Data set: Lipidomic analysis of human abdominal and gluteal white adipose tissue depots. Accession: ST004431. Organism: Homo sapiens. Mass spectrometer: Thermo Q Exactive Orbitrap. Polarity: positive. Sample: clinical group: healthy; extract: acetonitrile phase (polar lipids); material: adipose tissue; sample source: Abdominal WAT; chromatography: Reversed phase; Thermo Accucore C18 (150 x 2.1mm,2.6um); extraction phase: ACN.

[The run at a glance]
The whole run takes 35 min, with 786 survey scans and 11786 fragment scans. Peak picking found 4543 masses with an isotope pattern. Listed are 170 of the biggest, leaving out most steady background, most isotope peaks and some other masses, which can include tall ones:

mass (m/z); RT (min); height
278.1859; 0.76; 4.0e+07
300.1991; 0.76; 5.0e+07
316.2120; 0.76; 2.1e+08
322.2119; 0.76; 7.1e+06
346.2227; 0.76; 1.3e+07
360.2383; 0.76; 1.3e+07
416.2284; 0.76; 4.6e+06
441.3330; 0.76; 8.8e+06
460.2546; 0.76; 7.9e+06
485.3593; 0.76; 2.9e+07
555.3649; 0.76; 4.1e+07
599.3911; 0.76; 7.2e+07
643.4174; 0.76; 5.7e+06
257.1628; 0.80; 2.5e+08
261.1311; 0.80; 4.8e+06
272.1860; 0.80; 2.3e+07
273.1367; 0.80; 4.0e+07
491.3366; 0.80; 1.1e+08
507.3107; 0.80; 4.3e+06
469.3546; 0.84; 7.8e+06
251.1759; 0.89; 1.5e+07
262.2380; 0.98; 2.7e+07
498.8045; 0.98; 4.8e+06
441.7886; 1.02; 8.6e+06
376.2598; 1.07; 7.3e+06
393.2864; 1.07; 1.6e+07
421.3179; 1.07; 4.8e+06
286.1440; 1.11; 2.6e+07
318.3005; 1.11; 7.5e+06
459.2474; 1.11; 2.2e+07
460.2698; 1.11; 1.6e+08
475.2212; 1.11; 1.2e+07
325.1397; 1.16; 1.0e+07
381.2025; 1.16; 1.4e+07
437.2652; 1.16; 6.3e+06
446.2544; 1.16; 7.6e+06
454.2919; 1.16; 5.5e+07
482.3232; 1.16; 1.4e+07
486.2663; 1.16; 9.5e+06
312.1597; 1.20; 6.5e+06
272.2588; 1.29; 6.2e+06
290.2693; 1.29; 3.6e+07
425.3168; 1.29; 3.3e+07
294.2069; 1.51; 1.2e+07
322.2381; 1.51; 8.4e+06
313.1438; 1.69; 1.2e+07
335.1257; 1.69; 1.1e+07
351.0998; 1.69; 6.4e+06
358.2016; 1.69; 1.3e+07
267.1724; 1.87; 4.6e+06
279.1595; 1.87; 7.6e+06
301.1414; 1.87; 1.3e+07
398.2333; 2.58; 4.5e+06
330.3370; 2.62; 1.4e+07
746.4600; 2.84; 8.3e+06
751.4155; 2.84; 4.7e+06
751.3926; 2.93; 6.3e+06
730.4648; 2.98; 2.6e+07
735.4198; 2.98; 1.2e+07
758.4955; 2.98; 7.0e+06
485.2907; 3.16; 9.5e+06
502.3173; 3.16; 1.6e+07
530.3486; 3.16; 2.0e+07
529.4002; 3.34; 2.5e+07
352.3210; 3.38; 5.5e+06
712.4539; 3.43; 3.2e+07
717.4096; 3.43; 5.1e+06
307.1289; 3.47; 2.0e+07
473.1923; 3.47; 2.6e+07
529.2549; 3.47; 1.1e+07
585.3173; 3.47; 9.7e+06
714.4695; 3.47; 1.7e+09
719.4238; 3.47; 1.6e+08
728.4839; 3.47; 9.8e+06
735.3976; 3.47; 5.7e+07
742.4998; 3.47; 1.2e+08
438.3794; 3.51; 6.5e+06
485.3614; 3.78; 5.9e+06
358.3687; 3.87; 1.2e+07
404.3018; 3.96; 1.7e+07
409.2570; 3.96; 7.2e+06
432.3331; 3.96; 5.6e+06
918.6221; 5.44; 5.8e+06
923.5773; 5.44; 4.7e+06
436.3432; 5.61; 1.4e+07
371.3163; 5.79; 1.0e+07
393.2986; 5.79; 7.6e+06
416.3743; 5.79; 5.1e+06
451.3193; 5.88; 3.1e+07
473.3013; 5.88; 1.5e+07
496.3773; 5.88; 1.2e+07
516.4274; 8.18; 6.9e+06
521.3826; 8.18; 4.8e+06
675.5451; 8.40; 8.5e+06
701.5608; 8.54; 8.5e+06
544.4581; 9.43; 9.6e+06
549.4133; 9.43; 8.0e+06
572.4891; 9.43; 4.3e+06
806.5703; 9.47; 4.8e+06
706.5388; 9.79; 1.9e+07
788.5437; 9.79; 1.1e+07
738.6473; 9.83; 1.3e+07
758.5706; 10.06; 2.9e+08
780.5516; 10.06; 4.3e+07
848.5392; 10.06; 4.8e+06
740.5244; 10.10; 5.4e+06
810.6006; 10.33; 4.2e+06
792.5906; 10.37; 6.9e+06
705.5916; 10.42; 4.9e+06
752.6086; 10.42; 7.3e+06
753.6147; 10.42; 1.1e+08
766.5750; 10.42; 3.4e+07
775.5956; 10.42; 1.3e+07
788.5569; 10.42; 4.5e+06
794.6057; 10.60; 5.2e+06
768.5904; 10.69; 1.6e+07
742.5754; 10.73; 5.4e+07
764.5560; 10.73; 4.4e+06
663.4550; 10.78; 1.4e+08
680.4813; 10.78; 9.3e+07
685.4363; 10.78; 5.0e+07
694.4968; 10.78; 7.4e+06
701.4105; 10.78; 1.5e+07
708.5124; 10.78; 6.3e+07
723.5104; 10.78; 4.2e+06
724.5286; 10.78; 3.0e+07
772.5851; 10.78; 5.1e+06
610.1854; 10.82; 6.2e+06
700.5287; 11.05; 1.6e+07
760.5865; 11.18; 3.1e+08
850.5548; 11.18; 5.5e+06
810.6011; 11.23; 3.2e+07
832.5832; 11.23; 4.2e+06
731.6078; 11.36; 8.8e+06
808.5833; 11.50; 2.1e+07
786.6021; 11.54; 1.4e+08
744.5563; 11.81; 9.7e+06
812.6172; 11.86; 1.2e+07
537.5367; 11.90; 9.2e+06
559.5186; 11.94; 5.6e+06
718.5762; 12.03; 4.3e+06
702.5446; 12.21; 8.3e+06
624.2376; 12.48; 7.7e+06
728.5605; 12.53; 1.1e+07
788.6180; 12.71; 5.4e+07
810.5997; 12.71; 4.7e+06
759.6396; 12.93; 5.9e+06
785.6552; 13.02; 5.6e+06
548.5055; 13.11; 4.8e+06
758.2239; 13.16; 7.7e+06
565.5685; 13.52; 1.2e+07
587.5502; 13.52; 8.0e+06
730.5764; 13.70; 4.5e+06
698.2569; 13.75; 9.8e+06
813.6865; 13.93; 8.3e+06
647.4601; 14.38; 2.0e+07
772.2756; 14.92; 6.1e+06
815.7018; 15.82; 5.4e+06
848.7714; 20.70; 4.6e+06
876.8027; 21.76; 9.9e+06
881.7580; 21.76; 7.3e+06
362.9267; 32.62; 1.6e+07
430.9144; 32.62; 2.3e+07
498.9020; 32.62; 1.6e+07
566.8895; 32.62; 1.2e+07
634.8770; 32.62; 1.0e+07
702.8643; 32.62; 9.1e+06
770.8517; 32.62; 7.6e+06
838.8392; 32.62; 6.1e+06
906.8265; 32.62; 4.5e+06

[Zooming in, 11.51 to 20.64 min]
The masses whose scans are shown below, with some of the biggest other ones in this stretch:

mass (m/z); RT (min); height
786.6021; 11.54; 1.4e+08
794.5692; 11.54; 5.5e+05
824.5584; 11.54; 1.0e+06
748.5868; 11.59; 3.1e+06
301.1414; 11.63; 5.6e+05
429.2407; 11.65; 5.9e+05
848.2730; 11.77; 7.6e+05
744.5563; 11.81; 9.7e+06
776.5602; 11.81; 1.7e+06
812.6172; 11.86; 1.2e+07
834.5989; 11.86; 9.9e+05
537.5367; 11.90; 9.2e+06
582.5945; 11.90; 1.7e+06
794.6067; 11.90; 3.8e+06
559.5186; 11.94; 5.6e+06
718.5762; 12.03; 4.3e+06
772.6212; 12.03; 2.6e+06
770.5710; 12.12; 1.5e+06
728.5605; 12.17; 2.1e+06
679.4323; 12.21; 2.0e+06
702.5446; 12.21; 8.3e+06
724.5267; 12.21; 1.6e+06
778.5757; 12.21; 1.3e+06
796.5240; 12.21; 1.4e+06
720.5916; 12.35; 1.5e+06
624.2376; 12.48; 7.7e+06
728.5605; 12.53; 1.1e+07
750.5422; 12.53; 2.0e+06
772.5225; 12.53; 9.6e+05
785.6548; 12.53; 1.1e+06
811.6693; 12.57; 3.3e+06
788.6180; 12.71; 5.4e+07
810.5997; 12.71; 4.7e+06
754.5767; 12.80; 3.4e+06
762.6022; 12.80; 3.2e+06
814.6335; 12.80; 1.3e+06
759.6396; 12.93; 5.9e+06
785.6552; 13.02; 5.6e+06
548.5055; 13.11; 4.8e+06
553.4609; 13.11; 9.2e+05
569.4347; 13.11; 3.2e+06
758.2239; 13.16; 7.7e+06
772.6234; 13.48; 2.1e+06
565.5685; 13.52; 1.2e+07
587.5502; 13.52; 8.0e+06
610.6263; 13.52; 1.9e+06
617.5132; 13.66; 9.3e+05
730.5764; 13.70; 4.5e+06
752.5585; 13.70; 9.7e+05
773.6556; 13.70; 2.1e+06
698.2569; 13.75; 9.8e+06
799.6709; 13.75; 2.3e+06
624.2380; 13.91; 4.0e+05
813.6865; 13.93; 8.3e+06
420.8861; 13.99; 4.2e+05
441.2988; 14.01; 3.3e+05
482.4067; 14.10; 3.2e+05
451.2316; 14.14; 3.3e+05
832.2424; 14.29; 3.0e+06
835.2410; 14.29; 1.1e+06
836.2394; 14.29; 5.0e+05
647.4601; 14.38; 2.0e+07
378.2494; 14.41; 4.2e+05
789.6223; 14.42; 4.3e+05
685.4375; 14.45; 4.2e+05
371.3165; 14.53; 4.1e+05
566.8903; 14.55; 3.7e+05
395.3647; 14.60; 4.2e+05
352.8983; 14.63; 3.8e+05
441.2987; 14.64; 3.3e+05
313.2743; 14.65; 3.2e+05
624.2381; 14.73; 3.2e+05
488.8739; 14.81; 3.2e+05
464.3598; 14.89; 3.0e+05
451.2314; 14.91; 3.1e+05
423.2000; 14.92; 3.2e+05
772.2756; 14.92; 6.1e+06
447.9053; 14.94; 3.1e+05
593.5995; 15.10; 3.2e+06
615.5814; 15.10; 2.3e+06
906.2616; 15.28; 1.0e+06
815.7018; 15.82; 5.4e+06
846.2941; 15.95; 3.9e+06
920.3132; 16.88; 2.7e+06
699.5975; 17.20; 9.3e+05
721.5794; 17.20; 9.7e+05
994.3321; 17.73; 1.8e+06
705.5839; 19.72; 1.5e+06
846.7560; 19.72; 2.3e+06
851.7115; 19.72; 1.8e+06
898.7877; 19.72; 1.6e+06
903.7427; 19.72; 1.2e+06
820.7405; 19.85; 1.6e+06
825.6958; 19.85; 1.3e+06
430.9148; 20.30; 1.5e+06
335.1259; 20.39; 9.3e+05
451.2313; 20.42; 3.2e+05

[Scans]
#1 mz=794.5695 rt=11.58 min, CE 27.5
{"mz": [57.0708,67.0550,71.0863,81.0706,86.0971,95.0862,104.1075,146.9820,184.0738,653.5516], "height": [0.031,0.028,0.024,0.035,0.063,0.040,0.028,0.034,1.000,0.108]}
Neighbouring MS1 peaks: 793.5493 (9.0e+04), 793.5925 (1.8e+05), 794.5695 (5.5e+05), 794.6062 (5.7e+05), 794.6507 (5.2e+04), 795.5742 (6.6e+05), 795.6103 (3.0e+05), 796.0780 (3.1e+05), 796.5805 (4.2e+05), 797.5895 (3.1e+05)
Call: Fragments with one fitting formula: 86.0971 C5H12N+. No formula scored well. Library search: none. The spectrum may be mixed.

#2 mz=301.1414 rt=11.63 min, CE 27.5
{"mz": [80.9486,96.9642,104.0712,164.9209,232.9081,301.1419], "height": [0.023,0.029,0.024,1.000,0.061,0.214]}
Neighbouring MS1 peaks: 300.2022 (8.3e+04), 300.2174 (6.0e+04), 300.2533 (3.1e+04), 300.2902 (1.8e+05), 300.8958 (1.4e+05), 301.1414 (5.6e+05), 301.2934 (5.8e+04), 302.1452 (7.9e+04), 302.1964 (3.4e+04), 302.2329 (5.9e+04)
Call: Ion formula C16H22NaO4+; adduct and structure open. Another ion of the same compound would help confirm this. Some main peaks are unassigned, so the spectrum may be mixed.

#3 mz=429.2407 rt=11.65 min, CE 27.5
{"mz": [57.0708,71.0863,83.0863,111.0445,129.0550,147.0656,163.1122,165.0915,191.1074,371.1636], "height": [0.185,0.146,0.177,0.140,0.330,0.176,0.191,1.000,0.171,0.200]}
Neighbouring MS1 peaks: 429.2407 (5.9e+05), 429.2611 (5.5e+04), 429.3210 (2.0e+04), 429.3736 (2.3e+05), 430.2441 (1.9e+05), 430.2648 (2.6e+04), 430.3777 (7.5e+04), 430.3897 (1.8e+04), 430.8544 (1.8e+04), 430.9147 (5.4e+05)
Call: [M+K]+ of C24H38O4; best candidate, uncertain: 9'-Carboxy-alpha-chromanol, Cc1c(C)c2c(c(C)c1O)CCC(C)(CCCC(C)CCCC(C)C(=O)O)O2. This scan alone may not settle the call.
Ranked candidates for C24H38O4 [M+K]+:
  0.56 9'-Carboxy-alpha-chromanol, Cc1c(C)c2c(c(C)c1O)CCC(C)(CCCC(C)CCCC(C)C(=O)O)O2
  0.44 none of these
Peaks:
  57.0708 = C4H9+
  71.0863 = C5H11+
  83.0863 = C6H11+
  111.0445 = C6H7O2+
  129.0550 = C6H9O3+
  147.0656 = C6H11O4+
  163.1122 = C11H15O+
  165.0915 = C10H13O2+
  191.1074 = C12H15O2+
  371.1636 = C20H28KO4+

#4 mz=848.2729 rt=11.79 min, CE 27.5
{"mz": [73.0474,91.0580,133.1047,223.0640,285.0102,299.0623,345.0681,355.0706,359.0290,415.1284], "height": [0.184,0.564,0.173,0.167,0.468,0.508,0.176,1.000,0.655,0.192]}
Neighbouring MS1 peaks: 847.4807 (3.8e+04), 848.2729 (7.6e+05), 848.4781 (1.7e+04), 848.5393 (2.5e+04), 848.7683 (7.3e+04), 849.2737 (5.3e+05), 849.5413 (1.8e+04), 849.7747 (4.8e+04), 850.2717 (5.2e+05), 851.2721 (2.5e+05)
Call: Reads as siloxane background ion.

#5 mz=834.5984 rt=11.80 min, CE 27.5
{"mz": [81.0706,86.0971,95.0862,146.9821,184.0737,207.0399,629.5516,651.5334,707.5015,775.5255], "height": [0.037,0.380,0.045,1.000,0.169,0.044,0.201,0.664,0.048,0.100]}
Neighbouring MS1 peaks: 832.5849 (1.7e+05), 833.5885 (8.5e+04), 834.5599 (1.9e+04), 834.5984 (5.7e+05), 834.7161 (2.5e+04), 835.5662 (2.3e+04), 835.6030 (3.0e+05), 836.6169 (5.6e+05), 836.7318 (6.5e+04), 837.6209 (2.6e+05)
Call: Likely formula C46H86NO8P ([M+Na]+, ion C46H86NNaO8P+). Likely class: Glycerophospholipids.
Peaks:
  86.0971 = C5H12N+
  95.0862 = C7H11+
  146.9821 = C2H5NaO4P+
  207.0399 = C5H13NaO5P+
  775.5255 = C43H77NaO8P+

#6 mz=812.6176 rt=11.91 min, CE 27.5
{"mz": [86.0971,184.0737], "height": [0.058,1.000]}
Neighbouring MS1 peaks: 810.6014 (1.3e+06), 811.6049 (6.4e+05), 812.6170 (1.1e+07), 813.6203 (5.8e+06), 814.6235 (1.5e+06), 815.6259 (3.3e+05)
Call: Elutes with scan 5, and together they fit one molecule, C46H86NO8P, as [M+Na]+ there and [M+H]+ here. Lipid PC 38:3 (C46H86NO8P, [M+H]+); chains and positions are not fixed.
Peaks:
  86.0971 = C5H12N+
  184.0737 = C5H15NO4P+

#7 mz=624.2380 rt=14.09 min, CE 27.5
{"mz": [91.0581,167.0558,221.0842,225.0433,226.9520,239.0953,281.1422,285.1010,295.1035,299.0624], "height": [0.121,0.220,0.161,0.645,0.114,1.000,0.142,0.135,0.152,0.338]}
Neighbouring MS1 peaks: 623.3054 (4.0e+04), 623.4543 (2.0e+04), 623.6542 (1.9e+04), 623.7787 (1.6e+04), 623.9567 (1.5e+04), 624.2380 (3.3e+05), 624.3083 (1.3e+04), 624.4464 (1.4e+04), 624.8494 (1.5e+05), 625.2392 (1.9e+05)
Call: Reads as siloxane background ion.

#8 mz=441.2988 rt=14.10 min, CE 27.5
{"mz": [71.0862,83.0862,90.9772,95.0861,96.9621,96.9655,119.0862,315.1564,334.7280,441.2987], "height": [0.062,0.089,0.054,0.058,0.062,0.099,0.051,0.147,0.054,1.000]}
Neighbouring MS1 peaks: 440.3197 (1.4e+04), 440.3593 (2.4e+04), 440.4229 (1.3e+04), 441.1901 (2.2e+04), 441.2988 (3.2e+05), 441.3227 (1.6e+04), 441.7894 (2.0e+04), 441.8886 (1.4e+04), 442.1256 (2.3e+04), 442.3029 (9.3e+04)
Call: Best ion formula, uncertain: C26H42NaO4+. This scan alone may not settle the call.

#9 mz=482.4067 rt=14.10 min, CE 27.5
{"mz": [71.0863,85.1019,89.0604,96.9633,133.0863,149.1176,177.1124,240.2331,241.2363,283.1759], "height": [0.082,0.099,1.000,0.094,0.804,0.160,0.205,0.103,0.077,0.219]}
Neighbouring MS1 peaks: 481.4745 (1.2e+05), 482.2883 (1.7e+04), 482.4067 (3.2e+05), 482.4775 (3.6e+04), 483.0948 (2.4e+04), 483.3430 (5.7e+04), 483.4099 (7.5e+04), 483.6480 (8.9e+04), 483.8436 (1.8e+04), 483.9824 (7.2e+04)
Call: Likely formula C25H52O7 ([M+NH4]+, ion C25H56NO7+). Likely class: Organooxygen compounds.
Ranked candidates for C25H52O7 [M+NH4]+:
  0.24 CCCCCCCCCCCCCOCCOCCOCCOCCOCCOCCO
  0.08 CCCCCCCCCCCC(C)OCCOCCOCCOCCOCCOCCO (in silico)
  0.68 none of these
Peaks:
  71.0863 = C5H11+
  85.1019 = C6H13+
  149.1176 = C7H17O3+
  240.2331 = C15H30NO+
  283.1759 = C12H27O7+

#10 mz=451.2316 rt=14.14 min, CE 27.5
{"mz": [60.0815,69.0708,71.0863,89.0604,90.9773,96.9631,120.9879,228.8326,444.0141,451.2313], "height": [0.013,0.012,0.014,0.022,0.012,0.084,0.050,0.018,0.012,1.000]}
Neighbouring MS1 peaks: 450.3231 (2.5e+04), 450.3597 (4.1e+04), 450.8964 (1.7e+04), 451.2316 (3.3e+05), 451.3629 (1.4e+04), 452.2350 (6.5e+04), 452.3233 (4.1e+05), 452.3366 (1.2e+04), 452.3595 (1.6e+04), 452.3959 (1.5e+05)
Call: Ion formula C22H36NaO8+; adduct and structure open. Another ion of the same compound would help confirm this.

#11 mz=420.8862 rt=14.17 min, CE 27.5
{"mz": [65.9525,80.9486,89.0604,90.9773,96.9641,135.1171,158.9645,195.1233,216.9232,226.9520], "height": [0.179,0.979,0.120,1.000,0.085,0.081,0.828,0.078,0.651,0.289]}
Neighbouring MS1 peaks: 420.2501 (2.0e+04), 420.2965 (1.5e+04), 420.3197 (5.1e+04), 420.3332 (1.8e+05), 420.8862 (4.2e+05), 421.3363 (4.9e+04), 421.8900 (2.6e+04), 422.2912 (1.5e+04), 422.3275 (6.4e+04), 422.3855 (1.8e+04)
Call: Reads as inorganic or metal-containing ion.

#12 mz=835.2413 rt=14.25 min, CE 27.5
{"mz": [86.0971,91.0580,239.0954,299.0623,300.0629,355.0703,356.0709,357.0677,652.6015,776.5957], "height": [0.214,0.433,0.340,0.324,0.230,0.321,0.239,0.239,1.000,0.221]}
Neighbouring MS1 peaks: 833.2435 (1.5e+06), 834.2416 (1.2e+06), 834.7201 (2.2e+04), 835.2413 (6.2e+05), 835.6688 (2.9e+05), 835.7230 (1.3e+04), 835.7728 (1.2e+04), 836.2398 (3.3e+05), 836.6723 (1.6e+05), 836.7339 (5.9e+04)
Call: Fragments with one fitting formula: 86.0971 C5H12N+. Commonly read as 86.0971 (leucine or isoleucine immonium), though other structures fit. No formula scored well. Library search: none.

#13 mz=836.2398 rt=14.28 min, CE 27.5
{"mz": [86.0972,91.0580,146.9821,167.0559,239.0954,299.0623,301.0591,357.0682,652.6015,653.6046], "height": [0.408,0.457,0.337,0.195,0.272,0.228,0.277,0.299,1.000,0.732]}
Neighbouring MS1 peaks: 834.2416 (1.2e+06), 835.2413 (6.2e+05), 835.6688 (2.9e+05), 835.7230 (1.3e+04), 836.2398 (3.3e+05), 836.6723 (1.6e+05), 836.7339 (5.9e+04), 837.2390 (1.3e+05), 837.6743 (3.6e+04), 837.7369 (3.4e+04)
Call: Fragments with one fitting formula: 86.0972 C5H12N+. No formula scored well. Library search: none.

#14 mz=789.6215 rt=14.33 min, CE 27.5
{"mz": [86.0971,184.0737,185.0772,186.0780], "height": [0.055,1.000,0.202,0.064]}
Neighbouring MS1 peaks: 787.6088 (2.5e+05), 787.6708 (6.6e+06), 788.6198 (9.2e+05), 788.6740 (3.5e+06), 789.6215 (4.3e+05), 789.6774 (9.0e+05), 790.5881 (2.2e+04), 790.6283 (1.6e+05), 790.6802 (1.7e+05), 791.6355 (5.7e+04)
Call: Lipid PC 36:1 (C44H86NO8P, [M+H]+); chains and positions are not fixed. The selected precursor is its M+1 isotope peak. The spectrum may be mixed.

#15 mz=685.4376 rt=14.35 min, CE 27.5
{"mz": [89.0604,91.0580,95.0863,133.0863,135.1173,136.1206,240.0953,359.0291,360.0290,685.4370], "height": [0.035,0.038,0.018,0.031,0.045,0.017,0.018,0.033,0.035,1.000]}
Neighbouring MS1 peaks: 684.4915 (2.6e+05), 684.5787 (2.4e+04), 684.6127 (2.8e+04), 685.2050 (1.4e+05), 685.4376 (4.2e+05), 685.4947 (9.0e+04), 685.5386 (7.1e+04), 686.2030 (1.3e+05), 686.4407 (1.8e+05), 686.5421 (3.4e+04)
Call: Ion formula C42H63NaO4P+; adduct and structure open. Another ion of the same compound would help confirm this.

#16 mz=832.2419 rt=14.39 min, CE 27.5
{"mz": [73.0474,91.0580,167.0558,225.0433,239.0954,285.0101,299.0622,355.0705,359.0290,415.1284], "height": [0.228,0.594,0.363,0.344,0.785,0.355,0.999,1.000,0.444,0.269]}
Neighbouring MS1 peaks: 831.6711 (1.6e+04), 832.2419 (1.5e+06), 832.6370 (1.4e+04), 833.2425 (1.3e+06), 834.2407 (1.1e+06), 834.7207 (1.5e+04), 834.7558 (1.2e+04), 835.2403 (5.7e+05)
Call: Reads as siloxane background ion.

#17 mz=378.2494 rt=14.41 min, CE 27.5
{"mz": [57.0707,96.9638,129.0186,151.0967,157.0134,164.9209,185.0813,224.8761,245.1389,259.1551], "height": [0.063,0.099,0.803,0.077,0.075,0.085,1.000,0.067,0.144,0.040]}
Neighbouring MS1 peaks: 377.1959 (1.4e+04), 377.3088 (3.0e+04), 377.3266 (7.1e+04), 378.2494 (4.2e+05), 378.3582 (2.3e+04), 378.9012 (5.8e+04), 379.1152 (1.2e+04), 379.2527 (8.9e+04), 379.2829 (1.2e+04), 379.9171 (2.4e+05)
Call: Likely Tributyl citrate, CCCCOC(=O)CC(O)(CC(=O)OCCCC)C(=O)OCCCC (C18H32O7, [M+NH4]+). Likely class: Carboxylic acids and derivatives.
Ranked candidates for C18H32O7 [M+NH4]+:
  0.72 Tributyl citrate, CCCCOC(=O)CC(O)(CC(=O)OCCCC)C(=O)OCCCC
  0.05 tris(2-methylpropyl) 2-hydroxypropane-1,2,3-tricarboxylate, CC(C)COC(=O)CC(O)(CC(=O)OCC(C)C)C(=O)OCC(C)C
  0.03 dibutyl 2-(1-butylperoxyethenyl)-2-hydroxybutanedioate, C=C(OOCCCC)C(O)(CC(=O)OCCCC)C(=O)OCCCC
  0.20 none of these
Peaks:
  57.0707 = C4H9+ from *CCCC
  129.0186 = C5H5O4+
  151.0967 = C6H15O4+
  157.0134 = C6H5O5+
  185.0813 = C9H13O4+
  245.1389 = C12H21O5+ from *C(O)(CC(=O)OCCCC)C(=O)OCCCC

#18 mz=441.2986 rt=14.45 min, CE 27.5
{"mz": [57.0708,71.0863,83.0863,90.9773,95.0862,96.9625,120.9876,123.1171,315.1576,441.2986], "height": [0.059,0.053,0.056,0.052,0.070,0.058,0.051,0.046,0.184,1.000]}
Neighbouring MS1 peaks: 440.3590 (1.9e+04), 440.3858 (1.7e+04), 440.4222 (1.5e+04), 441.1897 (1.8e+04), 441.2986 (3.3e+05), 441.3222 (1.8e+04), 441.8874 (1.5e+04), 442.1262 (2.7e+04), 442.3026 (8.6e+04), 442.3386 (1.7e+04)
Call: Tentatively Diisononyl phthalate, CC(C)CCCCCCOC(=O)c1ccccc1C(=O)OCCCCCCC(C)C or a related isomer (C26H42O4, [M+Na]+).
Peaks:
  57.0708 = C4H9+
  71.0863 = C5H11+
  83.0863 = C6H11+
  95.0862 = C7H11+
  123.1171 = C9H15+
  315.1576 = C17H24NaO4+
  441.2986 = C26H42NaO4+ precursor

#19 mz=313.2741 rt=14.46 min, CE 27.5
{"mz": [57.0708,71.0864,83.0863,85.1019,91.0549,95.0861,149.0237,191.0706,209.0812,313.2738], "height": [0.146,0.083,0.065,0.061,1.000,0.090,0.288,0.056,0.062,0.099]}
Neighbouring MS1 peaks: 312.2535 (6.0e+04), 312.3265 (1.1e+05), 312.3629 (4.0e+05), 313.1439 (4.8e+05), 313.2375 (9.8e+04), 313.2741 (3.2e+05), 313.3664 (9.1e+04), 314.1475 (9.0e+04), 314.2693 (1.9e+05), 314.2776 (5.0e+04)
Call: Tentatively the lipid MG 16:0 (C19H38O4, [M+H-H2O]+). The spectrum may be mixed.
Peaks:
  57.0708 = C4H9+
  71.0864 = C5H11+
  83.0863 = C6H11+
  85.1019 = C6H13+
  91.0549 = C7H7+
  95.0861 = C7H11+
  313.2738 = C19H37O3+ precursor

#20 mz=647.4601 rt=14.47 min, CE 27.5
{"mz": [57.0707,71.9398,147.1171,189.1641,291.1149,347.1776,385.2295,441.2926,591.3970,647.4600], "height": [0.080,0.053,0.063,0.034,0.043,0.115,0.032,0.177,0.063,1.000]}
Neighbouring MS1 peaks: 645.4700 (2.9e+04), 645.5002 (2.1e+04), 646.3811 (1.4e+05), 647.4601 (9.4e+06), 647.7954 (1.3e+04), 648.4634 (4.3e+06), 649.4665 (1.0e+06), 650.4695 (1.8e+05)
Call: [M+H]+ of C42H63O3P; best candidate, uncertain: Irgafos 168, CC(C)(C)c1ccc(OP(Oc2ccc(C(C)(C)C)cc2C(C)(C)C)Oc2ccc(C(C)(C)C)cc2C(C)(C)C)c(C(C)(C)C)c1. Likely class: Benzene and substituted derivatives.
Ranked candidates for C42H63O3P [M+H]+:
  0.60 Irgafos 168, CC(C)(C)c1ccc(OP(Oc2ccc(C(C)(C)C)cc2C(C)(C)C)Oc2ccc(C(C)(C)C)cc2C(C)(C)C)c(C(C)(C)C)c1
  0.04 tris(3,5-ditert-butylphenyl) phosphite, CC(C)(C)c1cc(OP(Oc2cc(C(C)(C)C)cc(C(C)(C)C)c2)Oc2cc(C(C)(C)C)cc(C(C)(C)C)c2)cc(C(C)(C)C)c1
  0.36 none of these
Peaks:
  57.0707 = C4H9+
  147.1171 = C11H15+
  189.1641 = C14H21+
  291.1149 = C16H20O3P+
  347.1776 = C20H28O3P+
  591.3970 = C38H56O3P+
  647.4600 = C42H64O3P+ precursor

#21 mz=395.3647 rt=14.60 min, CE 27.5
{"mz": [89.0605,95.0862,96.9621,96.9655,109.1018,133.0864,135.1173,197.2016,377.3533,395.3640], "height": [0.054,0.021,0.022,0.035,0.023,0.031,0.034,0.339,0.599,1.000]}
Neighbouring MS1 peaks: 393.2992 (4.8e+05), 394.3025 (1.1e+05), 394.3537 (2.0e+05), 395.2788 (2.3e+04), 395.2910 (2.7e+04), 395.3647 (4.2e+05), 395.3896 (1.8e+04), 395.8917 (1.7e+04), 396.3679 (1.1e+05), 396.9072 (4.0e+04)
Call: Best ion formula, uncertain: C24H47N2O2+.
Ranked candidates for C24H46N2O2 [M+H]+:
  0.35 1,14-diazacyclohexacosane-2,15-dione, O=C1CCCCCCCCCCCNC(=O)CCCCCCCCCCCN1
  0.65 none of these
Peaks:
  135.1173 = C10H15+
  197.2016 = C12H25N2+
  377.3533 = C24H45N2O+
  395.3640 = C24H47N2O2+ precursor

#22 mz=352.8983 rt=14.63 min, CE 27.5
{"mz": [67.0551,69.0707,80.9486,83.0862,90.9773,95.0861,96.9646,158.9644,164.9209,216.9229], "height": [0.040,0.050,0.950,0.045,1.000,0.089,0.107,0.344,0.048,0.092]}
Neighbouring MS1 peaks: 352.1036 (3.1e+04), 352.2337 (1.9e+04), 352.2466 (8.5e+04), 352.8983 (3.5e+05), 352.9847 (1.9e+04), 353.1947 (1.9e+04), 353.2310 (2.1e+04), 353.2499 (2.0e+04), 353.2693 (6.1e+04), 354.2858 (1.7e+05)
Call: Reads as inorganic or metal-containing ion.

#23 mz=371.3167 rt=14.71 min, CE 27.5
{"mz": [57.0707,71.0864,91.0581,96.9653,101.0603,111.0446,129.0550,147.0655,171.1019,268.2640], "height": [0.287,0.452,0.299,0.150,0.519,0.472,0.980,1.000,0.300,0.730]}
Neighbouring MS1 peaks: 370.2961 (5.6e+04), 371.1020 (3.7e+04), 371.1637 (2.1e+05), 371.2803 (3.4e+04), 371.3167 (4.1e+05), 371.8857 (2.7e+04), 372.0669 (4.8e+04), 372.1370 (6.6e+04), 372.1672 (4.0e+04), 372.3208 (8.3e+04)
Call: [M+H]+ of C22H42O4; best candidate, uncertain: Di(2-ethylhexyl) adipate, CCCCC(CC)COC(=O)CCCCC(=O)OCC(CC)CCCC. Likely class: Fatty Acyls. The spectrum may be mixed.
Ranked candidates for C22H42O4 [M+H]+:
  0.67 Di(2-ethylhexyl) adipate, CCCCC(CC)COC(=O)CCCCC(=O)OCC(CC)CCCC
  0.08 Dioctyl adipate, CCCCCCCCOC(=O)CCCCC(=O)OCCCCCCCC
  0.25 none of these
Peaks:
  57.0707 = C4H9+
  71.0864 = C5H11+
  101.0603 = C5H9O2+
  111.0446 = C6H7O2+
  129.0550 = C6H9O3+
  147.0655 = C6H11O4+
  171.1019 = C9H15O3+

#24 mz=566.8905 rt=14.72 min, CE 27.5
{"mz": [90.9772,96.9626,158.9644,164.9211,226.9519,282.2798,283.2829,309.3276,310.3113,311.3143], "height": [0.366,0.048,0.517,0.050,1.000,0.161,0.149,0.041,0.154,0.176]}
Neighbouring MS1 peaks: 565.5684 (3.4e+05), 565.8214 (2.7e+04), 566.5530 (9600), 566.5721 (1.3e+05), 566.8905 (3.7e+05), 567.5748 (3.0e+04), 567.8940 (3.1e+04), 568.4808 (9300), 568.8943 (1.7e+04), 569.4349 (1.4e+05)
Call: Reads as salt cluster ion.

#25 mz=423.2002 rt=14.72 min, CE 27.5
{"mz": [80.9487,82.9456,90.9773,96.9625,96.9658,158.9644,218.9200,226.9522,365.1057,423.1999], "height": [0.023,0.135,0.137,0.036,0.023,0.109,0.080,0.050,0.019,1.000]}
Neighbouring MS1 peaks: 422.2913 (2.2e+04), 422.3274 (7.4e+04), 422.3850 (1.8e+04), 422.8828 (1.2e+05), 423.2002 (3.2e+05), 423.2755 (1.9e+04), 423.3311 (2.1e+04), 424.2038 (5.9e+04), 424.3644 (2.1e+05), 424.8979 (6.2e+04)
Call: Ion formula C20H32NaO8+; adduct and structure open. Another ion of the same compound would help confirm this.

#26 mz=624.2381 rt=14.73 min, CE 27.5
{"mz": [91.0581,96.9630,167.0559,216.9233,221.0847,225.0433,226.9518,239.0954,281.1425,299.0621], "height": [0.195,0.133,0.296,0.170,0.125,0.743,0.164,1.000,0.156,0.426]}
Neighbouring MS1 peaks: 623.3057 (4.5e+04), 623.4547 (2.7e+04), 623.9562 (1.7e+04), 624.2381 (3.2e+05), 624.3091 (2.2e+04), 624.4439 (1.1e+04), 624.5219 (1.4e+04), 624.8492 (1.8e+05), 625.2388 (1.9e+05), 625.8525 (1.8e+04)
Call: Reads as siloxane background ion.

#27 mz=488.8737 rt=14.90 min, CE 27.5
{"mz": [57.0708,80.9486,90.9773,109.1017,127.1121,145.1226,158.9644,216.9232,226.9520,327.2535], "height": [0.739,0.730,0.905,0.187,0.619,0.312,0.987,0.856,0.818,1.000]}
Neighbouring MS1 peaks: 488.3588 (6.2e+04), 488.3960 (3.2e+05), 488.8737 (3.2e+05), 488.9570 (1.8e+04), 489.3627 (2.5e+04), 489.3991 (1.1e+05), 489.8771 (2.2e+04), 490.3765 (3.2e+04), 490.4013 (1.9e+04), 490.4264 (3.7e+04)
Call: Probably not a sample metabolite as such: salt cluster ion, C6O6ClF9Na5+. The spectrum may be mixed.

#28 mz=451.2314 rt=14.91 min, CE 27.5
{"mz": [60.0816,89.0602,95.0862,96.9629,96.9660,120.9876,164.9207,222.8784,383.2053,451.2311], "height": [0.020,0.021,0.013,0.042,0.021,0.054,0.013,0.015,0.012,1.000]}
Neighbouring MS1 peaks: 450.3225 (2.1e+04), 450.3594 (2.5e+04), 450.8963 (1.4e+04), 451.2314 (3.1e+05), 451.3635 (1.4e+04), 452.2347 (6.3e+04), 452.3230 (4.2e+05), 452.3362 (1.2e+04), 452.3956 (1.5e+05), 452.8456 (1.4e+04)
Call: Ion formula C22H36NaO8+; adduct and structure open. Another ion of the same compound would help confirm this.

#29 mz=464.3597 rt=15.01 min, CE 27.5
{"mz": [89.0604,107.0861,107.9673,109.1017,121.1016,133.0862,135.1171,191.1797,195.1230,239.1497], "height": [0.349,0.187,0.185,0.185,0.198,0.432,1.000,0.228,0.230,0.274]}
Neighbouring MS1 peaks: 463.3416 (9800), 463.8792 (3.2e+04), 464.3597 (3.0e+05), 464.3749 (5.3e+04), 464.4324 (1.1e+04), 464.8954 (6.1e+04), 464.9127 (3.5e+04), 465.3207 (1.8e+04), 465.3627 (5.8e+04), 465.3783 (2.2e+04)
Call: Best ion formula, uncertain: C24H50NO7+. This spectrum alone may not be enough to confirm it.
Ranked candidates for C24H46O7 [M+NH4]+:
  0.48 Tetraethylene glycol di(2-ethylhexanoate), CCCCC(CC)C(=O)OCCOCCOCCOCCOC(=O)C(CC)CCCC
  0.03 2-[2-[2-(2-octanoyloxyethoxy)ethoxy]ethoxy]ethyl octanoate, CCCCCCCC(=O)OCCOCCOCCOCCOC(=O)CCCCCCC
  0.49 none of these
Peaks:
  107.0861 = C8H11+
  109.1017 = C8H13+
  121.1016 = C9H13+
  135.1171 = C10H15+
  191.1797 = C14H23+
  195.1230 = C8H19O5+
  239.1497 = C10H23O6+

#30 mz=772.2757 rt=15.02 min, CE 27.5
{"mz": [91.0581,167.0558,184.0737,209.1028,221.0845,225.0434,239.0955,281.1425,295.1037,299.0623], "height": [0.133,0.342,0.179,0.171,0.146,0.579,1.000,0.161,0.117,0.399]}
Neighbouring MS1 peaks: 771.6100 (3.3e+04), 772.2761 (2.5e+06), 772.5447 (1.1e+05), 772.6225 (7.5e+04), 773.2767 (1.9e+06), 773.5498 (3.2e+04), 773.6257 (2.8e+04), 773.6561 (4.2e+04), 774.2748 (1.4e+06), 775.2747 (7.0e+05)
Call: Reads as siloxane background ion. This scan alone may not settle the call.

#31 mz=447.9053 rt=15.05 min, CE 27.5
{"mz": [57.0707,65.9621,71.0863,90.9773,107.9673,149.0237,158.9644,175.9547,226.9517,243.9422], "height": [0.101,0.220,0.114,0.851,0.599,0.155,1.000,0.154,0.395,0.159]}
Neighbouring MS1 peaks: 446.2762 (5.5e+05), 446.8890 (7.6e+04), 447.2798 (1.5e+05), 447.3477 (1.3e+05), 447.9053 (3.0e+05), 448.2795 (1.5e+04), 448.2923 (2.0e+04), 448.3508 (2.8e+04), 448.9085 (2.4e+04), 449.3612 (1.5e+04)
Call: Reads as inorganic or metal-containing ion.

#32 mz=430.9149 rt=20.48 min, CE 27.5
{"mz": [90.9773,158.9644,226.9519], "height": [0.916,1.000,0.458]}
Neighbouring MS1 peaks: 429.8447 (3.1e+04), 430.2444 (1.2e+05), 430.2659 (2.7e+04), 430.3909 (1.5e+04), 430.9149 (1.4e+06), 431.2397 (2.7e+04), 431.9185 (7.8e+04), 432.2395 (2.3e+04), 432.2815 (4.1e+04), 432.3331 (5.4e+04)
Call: Reads as salt cluster ion.

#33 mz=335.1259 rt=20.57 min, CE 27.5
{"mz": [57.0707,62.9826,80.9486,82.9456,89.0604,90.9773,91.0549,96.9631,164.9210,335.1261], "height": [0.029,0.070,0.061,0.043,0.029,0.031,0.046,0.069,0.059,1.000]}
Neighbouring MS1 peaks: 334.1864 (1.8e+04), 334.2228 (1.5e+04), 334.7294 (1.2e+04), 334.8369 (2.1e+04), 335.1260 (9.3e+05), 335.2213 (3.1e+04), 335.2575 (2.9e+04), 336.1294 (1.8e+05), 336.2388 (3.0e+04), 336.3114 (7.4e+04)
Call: Ion formula C19H20NaO4+; adduct and structure open. Another ion of the same compound would help confirm this.

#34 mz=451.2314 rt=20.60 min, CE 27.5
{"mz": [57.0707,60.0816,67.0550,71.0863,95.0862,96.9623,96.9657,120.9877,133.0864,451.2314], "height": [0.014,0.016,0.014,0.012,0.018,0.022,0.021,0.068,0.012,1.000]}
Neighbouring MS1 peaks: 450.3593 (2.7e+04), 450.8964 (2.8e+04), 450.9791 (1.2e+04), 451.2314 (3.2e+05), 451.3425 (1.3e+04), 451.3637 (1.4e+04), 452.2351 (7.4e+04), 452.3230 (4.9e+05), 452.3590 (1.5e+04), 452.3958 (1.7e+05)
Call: Ion formula C22H36NaO8+; adduct and structure open. Another ion of the same compound would help confirm this.

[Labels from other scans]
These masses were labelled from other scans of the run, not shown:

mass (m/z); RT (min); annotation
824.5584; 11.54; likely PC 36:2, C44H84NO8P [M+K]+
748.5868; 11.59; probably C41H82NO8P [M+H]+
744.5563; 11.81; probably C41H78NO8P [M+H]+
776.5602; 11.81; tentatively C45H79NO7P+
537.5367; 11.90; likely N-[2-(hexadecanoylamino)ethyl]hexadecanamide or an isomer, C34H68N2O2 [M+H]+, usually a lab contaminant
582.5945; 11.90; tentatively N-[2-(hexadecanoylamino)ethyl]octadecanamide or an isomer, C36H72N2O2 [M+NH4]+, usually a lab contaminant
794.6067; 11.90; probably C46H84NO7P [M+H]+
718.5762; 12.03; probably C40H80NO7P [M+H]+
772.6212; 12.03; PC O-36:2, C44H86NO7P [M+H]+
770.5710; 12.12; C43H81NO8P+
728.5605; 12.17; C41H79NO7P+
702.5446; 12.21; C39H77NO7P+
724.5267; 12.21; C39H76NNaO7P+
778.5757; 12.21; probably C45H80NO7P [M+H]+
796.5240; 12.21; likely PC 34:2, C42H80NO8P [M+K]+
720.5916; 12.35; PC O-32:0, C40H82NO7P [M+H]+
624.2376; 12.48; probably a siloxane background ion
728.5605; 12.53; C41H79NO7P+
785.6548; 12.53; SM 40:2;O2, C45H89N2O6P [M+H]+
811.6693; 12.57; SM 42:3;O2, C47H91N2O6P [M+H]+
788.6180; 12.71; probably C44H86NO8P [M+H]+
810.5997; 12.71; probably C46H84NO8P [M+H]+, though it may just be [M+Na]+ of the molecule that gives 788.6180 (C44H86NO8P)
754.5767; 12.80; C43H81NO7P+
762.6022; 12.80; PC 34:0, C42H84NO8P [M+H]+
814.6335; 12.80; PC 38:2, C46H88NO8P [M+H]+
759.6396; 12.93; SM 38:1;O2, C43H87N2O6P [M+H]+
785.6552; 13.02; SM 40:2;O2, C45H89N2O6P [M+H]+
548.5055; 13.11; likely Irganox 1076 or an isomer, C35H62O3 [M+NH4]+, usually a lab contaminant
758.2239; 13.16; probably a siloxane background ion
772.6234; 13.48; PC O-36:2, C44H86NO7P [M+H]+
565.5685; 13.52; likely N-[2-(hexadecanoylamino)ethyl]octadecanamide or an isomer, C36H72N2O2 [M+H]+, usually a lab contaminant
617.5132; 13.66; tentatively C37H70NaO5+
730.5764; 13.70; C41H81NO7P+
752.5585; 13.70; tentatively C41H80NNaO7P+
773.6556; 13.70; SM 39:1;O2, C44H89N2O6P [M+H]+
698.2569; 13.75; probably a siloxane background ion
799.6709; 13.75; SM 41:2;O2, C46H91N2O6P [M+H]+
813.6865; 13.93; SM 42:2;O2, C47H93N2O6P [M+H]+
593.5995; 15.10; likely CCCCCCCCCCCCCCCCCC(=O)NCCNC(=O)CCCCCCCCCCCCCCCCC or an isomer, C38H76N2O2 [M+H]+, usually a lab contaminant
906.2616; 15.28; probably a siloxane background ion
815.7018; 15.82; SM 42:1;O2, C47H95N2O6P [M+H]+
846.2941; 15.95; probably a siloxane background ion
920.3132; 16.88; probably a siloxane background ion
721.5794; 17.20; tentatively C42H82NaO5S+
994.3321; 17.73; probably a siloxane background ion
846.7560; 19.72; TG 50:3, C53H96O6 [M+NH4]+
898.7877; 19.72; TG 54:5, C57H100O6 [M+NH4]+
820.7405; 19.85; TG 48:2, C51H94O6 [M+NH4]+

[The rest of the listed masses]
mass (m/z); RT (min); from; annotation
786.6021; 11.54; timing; probably [M+H]+ of the molecule that gives 824.5584 (likely PC 36:2)
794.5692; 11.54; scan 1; unlabelled
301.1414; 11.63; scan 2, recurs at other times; probably C16H22NaO4+ (the spectrum may be mixed) (perhaps background, or a peak's tail)
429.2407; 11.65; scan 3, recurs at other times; tentatively 9'-Carboxy-alpha-chromanol, C24H38O4 [M+K]+ (perhaps background, or a peak's tail)
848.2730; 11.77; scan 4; probably a siloxane background ion
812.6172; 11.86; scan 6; PC 38:3, C46H86NO8P [M+H]+
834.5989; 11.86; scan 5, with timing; probably [M+Na]+ of the molecule that gives 812.6172 (PC 38:3)
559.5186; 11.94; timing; probably [M+Na]+ of the molecule that gives 537.5367 (likely N-[2-(hexadecanoylamino)ethyl]hexadecanamide or an isomer), usually a lab contaminant
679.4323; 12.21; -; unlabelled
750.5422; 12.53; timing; probably [M+Na]+ of the molecule that gives 728.5605 (C41H78NO7P)
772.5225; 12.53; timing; probably [M+2Na-H]+ of the molecule that gives 728.5605 (C41H78NO7P)
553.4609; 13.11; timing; probably [M+Na]+ of the molecule that gives 548.5055 (likely Irganox 1076 or an isomer), usually a lab contaminant
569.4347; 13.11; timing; probably [M+K]+ of the molecule that gives 548.5055 (likely Irganox 1076 or an isomer), usually a lab contaminant
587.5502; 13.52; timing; probably [M+Na]+ of the molecule that gives 565.5685 (likely N-[2-(hexadecanoylamino)ethyl]octadecanamide or an isomer), usually a lab contaminant
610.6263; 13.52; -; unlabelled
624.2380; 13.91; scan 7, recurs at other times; probably a siloxane background ion (perhaps background, or a peak's tail)
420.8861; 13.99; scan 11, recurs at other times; probably an inorganic or metal-containing ion (perhaps background, or a peak's tail)
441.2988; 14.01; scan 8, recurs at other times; tentatively C26H42NaO4+ (perhaps background, or a peak's tail)
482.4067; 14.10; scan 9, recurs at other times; probably C25H52O7 [M+NH4]+ (perhaps background, or a peak's tail)
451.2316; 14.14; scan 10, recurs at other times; probably C22H36NaO8+ (perhaps background, or a peak's tail)
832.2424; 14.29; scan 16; probably a siloxane background ion
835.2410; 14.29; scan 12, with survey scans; probably an isotope peak of 832.2424
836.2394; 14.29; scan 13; unlabelled
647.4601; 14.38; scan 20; tentatively Irgafos 168, C42H63O3P [M+H]+, usually a lab contaminant
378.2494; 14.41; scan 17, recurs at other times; likely Tributyl citrate, C18H32O7 [M+NH4]+, usually a lab contaminant (perhaps background, or a peak's tail)
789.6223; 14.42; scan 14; perhaps an isotope peak of C44H87NO8P+
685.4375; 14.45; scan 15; probably C42H63NaO4P+
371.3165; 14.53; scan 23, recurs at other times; tentatively Di(2-ethylhexyl) adipate, C22H42O4 [M+H]+ (the spectrum may be mixed), usually a lab contaminant (perhaps background, or a peak's tail)
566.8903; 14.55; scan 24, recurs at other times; probably a salt cluster ion (perhaps background, or a peak's tail)
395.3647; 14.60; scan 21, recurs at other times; tentatively C24H47N2O2+ (perhaps background, or a peak's tail)
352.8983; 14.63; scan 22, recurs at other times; probably an inorganic or metal-containing ion (perhaps background, or a peak's tail)
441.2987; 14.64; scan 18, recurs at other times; tentatively Diisononyl phthalate or an isomer, C26H42O4 [M+Na]+, usually a lab contaminant (perhaps background, or a peak's tail)
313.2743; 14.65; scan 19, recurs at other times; tentatively MG 16:0, C19H38O4 [M+H-H2O]+ (the spectrum may be mixed) (perhaps background, or a peak's tail)
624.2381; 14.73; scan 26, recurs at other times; probably a siloxane background ion (perhaps background, or a peak's tail)
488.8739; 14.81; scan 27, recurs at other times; probably a salt cluster ion (perhaps background, or a peak's tail)
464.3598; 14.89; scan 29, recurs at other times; tentatively C24H50NO7+ (perhaps background, or a peak's tail)
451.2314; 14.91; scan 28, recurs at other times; probably C22H36NaO8+ (perhaps background, or a peak's tail)
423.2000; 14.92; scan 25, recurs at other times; probably C20H32NaO8+ (perhaps background, or a peak's tail)
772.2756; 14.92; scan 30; probably a siloxane background ion
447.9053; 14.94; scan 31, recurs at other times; probably an inorganic or metal-containing ion (perhaps background, or a peak's tail)
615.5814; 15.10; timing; probably [M+Na]+ of the molecule that gives 593.5995 (C38H76N2O2), usually a lab contaminant
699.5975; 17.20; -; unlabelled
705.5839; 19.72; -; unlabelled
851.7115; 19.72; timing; probably [M+Na]+ of the molecule that gives 846.7560 (TG 50:3)
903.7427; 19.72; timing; probably [M+Na]+ of the molecule that gives 898.7877 (TG 54:5)
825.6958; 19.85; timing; probably [M+Na]+ of the molecule that gives 820.7405 (TG 48:2)
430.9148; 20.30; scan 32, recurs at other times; probably a salt cluster ion (perhaps background, or a peak's tail)
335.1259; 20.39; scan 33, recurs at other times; probably C19H20NaO4+ (perhaps background, or a peak's tail)
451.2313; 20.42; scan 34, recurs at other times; probably C22H36NaO8+ (perhaps background, or a peak's tail)

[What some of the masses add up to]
- At 11.54 min, 2 masses probably come from one molecule, likely PC 36:2 (C44H84NO8P): 824.5584 [M+K]+ and 786.6021 [M+H]+.
- At 11.86 min, 2 masses probably come from one molecule, PC 38:3 (C46H86NO8P): 812.6172 [M+H]+ and 834.5989 [M+Na]+.
- At 11.90 min, 2 masses probably come from one molecule, likely N-[2-(hexadecanoylamino)ethyl]hexadecanamide or an isomer (C34H68N2O2), usually a lab contaminant: 537.5367 [M+H]+ and 559.5186 [M+Na]+.
- At 12.53 min, 3 masses probably come from one molecule, C41H78NO7P: 728.5605 [M+H]+, 750.5422 [M+Na]+ and 772.5225 [M+2Na-H]+.
- At 13.11 min, 3 masses probably come from one molecule, likely Irganox 1076 or an isomer (C35H62O3), usually a lab contaminant: 548.5055 [M+NH4]+, 553.4609 [M+Na]+ and 569.4347 [M+K]+.
- At 13.52 min, 2 masses probably come from one molecule, likely N-[2-(hexadecanoylamino)ethyl]octadecanamide or an isomer (C36H72N2O2), usually a lab contaminant: 565.5685 [M+H]+ and 587.5502 [M+Na]+.
- At 15.10 min, 2 masses probably come from one molecule, likely CCCCCCCCCCCCCCCCCC(=O)NCCNC(=O)CCCCCCCCCCCCCCCCC or an isomer (C38H76N2O2), usually a lab contaminant: 593.5995 [M+H]+ and 615.5814 [M+Na]+.
- At 19.72 min, 2 masses probably come from one molecule, TG 50:3 (C53H96O6): 846.7560 [M+NH4]+ and 851.7115 [M+Na]+.
- At 19.72 min, 2 masses probably come from one molecule, TG 54:5 (C57H100O6): 898.7877 [M+NH4]+ and 903.7427 [M+Na]+.
- At 19.85 min, 2 masses probably come from one molecule, TG 48:2 (C51H94O6): 820.7405 [M+NH4]+ and 825.6958 [M+Na]+.